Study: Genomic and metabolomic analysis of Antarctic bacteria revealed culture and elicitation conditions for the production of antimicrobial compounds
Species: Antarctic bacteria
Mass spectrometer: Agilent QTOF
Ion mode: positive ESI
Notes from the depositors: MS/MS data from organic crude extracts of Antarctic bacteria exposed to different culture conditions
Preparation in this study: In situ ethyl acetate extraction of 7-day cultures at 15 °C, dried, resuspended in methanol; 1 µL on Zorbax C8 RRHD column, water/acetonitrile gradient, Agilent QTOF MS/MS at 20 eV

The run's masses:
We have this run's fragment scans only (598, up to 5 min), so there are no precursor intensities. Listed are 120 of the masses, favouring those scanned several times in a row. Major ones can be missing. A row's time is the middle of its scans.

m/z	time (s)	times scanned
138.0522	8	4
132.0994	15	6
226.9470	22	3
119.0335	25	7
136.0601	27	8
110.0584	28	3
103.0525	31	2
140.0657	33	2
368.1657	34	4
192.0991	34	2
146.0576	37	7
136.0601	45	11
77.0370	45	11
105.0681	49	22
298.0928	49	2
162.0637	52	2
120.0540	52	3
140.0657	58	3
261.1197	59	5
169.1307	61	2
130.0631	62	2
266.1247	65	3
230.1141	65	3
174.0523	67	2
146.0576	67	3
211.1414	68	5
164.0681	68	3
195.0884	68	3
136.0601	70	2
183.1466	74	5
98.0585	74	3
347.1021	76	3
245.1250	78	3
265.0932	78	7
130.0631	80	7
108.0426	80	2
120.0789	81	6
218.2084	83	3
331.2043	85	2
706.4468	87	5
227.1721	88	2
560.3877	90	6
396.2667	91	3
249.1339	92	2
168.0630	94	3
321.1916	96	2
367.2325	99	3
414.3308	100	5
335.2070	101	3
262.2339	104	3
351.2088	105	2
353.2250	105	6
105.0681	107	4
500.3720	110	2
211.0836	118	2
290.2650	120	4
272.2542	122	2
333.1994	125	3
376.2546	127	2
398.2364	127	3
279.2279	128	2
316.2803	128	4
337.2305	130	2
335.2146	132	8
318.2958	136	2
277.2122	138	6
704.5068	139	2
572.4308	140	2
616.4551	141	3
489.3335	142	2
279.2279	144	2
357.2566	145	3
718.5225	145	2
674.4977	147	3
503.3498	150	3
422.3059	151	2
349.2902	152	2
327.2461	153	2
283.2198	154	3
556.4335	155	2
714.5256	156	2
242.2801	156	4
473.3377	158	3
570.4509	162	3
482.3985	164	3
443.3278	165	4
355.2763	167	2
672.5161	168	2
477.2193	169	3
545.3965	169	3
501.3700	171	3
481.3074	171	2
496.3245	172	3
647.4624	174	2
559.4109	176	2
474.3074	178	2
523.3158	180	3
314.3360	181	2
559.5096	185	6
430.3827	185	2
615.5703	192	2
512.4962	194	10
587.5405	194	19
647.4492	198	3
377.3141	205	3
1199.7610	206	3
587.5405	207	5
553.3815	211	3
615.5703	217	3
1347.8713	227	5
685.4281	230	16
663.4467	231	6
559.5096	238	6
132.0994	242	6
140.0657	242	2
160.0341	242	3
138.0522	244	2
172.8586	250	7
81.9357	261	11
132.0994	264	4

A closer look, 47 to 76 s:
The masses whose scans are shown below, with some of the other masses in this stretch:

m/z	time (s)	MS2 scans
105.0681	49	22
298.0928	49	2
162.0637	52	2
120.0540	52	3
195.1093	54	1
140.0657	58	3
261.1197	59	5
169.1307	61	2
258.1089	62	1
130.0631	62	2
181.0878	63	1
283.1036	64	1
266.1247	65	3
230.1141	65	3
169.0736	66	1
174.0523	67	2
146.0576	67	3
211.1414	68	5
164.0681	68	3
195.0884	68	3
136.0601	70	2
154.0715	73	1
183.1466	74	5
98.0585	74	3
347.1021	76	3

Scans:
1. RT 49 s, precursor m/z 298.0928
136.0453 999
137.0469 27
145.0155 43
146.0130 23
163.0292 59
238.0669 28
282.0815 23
Tentatively 5'-methylthioadenosine, CSCC1OC(n2cnc3c(N)ncnc32)C(O)C1O (C11H15N5O3S, [M+H]+). A better scan would help confirm this. (p = 0.68).
Candidates for C11H15N5O3S [M+H]+, with the chance of each: 5'-methylthioadenosine, CSCC1OC(n2cnc3c(N)ncnc32)C(O)C1O (0.68); something else (0.32)

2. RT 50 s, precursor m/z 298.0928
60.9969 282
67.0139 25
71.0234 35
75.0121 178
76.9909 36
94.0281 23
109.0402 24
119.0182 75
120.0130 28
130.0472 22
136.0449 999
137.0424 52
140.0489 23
Tentatively 5'-methylthioadenosine, CSCC1OC(n2cnc3c(N)ncnc32)C(O)C1O (C11H15N5O3S, [M+H]+). A better scan would help confirm this. (p = 0.62).
Fragment ions: 137.0424 C8H9S+
Candidates for C11H15N5O3S [M+H]+, with the chance of each: 5'-methylthioadenosine, CSCC1OC(n2cnc3c(N)ncnc32)C(O)C1O (0.62); something else (0.38)

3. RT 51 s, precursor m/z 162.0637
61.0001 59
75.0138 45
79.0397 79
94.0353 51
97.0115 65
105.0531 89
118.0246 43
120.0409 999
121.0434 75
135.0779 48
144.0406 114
Best ion formula, uncertain: C8H8N3O+. A better scan would help confirm this.

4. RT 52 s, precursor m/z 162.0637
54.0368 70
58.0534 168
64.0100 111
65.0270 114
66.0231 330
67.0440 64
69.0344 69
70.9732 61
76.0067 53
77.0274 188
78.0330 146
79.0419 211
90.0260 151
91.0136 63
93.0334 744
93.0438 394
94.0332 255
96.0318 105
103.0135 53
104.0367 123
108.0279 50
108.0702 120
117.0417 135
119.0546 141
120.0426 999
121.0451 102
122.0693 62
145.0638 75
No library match. Formula: undetermined. Neutral losses: CH3NO to 117.0417. Small ions: 69.0344 C4H5O+.

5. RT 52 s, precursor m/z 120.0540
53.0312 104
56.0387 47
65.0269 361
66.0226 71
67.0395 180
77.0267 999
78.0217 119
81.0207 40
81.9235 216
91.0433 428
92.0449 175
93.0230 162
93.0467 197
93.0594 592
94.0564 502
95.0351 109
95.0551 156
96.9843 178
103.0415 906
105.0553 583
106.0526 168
The ion is C6H6N3+. A better scan would help confirm this.

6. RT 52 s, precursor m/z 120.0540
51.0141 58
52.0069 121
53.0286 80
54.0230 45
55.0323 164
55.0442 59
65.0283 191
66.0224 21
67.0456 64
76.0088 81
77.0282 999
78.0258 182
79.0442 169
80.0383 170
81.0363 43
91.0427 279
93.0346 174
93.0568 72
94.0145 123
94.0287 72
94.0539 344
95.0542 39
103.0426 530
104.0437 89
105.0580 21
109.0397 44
The ion is C6H6N3+. A better scan would help confirm this.

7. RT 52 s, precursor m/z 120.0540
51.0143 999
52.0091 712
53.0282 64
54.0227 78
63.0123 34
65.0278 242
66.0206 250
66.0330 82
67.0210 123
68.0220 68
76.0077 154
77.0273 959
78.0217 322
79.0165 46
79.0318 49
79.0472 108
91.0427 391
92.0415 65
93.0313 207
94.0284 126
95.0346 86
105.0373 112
The ion is C6H6N3+. A better scan would help confirm this. Some main peaks are unassigned, so the spectrum may be mixed.

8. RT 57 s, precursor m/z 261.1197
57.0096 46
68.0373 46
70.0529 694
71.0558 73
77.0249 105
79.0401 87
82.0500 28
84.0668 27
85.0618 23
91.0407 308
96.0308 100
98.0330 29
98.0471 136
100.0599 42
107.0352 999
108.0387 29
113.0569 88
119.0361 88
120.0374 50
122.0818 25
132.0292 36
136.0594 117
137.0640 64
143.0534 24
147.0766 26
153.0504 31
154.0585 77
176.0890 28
[M+H]+ of C14H16N2O3; a weak lead is cyclo(tyrosyl-prolyl), O=C1NC(Cc2ccc(O)cc2)C(=O)N2CCCC12 or something close to it. A better scan would help confirm this. (p = 0.58).
Fragment ions: 79.0401 C2H7O3+
Candidates for C14H16N2O3 [M+H]+, with the chance of each: cyclo(tyrosyl-prolyl), O=C1NC(Cc2ccc(O)cc2)C(=O)N2CCCC12 (0.47); something else (0.53)

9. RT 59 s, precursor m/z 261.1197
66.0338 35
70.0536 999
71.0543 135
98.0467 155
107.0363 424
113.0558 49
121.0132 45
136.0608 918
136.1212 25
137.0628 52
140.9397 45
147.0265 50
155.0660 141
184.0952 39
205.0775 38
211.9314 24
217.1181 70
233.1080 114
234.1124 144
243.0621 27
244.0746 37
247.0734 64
[M+H]+ of C14H16N2O3; a weak lead is cyclo(tyrosyl-prolyl), O=C1NC(Cc2ccc(O)cc2)C(=O)N2CCCC12 or something close to it. A better scan would help confirm this. (p = 0.51).
Fragment ions: 234.1124 C13H16NO3+ loss of HCN

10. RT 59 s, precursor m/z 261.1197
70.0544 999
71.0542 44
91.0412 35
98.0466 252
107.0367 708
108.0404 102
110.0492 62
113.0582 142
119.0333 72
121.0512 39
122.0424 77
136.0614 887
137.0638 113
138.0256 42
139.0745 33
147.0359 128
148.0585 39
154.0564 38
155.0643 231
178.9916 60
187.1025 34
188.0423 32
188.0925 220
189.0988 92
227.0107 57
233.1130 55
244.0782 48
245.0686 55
The ion is C14H17N2O3+. A better scan would help confirm this. (p = 0.90).
Fragment ions: 113.0582 C6H9O2+

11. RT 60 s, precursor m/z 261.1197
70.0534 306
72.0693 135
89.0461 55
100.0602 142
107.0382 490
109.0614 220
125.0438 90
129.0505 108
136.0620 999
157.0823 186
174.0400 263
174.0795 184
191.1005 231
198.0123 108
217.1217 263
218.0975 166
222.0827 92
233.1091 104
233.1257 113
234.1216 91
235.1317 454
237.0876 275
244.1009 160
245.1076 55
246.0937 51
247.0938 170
The ion is C14H17N2O3+. A better scan would help confirm this.

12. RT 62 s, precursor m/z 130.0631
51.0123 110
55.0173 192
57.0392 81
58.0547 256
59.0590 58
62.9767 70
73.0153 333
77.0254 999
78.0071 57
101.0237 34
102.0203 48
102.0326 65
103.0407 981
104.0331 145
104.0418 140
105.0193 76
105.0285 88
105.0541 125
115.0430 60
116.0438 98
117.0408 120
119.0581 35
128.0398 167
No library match. Formula: undetermined. Small ions: 55.0173 C3H3O+.

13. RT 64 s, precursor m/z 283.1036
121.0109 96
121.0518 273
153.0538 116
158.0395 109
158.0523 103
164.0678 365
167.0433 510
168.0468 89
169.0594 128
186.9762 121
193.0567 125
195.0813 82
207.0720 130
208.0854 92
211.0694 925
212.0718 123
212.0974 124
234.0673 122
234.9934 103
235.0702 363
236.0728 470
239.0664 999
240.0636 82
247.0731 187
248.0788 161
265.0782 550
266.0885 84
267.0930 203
Appears at about the same time as scan 8, and together they fit one molecule, C14H16N2O3, as [M+H]+ there and [M+Na]+ here. Going by this scan only: Best ion formula, uncertain: C16H15N2O3+. A better scan would help confirm this.

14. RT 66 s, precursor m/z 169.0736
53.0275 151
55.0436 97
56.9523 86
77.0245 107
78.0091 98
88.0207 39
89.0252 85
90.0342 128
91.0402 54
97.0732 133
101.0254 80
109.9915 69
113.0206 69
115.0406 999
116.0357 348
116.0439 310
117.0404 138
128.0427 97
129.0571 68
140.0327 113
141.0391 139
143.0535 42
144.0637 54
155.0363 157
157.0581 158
Likely formula C11H8N2 ([M+H]+, ion C11H9N2+). A better scan would help confirm this. (p = 0.91).
Fragment ions: 90.0342 C6H4N+ loss of C5H5N
Candidates for C11H8N2 [M+H]+, with the chance of each: Norharman, c1ccc2c(c1)[nH]c1cnccc12 (0.35); 5-Carboline, c1ccc2c(c1)[nH]c1ccncc12 (0.04); Carboline, c1ccc2c(c1)[nH]c1ncccc12 (0.04); N#CC1C2=CC=NC2=CC2=CCC21 (0.03); something else (0.54)

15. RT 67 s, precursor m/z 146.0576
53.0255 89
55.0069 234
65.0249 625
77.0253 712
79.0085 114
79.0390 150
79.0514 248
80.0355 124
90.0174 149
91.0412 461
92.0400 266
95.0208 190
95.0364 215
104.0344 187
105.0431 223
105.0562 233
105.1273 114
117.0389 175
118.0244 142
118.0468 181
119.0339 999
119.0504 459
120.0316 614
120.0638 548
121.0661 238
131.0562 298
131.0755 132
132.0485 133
Best ion formula, uncertain: C7H9NNaO+. A better scan would help confirm this.

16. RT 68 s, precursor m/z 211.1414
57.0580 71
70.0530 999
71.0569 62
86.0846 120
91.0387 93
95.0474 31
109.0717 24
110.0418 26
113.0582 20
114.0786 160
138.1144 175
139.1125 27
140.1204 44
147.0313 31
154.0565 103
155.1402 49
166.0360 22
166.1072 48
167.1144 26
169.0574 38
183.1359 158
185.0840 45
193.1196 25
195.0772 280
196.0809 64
Likely formula C11H18N2O2 ([M+H]+, ion C11H19N2O2+). A better scan would help confirm this. (p = 0.79)

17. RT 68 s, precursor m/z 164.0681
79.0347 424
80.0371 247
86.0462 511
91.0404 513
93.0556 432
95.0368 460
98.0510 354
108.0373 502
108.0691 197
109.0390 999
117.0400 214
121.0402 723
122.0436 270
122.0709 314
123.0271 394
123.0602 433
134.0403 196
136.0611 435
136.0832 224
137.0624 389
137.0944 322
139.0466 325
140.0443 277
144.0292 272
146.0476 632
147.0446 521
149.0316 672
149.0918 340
Best ion formula, uncertain: C9H10NO2+. A better scan would help confirm this.

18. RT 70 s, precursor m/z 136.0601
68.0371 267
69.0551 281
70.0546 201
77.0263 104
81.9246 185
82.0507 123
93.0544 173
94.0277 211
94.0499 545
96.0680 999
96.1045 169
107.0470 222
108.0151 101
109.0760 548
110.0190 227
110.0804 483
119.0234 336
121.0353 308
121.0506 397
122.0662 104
Best ion formula, uncertain: C5H6N5+. A better scan would help confirm this.

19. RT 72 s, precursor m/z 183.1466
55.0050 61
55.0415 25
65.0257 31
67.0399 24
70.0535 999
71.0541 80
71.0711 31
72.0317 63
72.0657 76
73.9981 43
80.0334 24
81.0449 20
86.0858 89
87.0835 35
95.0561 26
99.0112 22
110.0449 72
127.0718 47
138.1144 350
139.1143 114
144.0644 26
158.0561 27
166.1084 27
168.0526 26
Likely formula C10H18N2O ([M+H]+, ion C10H19N2O+). A better scan would help confirm this. (p = 0.79)

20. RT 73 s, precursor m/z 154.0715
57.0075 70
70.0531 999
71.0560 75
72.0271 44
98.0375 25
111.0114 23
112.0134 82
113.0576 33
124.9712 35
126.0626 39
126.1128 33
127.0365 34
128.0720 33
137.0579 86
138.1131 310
Best ion formula, uncertain: C5H8N5O+. This ion alone may not settle the call. (p = 0.79)

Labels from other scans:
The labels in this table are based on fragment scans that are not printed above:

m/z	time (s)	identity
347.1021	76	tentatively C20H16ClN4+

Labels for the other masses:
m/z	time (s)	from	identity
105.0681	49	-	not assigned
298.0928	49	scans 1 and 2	tentatively 5'-methylthioadenosine, C11H15N5O3S [M+H]+
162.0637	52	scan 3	tentatively C8H8N3O+
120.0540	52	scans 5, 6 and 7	probably C6H6N3+
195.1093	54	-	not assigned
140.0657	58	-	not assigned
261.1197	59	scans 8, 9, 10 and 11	tentatively cyclo(tyrosyl-prolyl) or an isomer, C14H16N2O3 [M+H]+
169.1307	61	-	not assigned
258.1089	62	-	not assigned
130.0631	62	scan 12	not assigned
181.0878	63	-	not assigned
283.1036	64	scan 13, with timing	tentatively C16H15N2O3+, though it may just be [M+Na]+ of the molecule that gives 261.1197 (tentatively cyclo(tyrosyl-prolyl) or an isomer)
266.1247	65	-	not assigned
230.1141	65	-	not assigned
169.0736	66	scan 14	probably C11H8N2 [M+H]+
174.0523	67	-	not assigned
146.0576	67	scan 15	tentatively C7H9NNaO+
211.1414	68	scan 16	probably C11H18N2O2 [M+H]+
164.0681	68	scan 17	tentatively C9H10NO2+
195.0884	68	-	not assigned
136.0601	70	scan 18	tentatively C5H6N5+
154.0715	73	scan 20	tentatively C5H8N5O+
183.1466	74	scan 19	probably C10H18N2O [M+H]+
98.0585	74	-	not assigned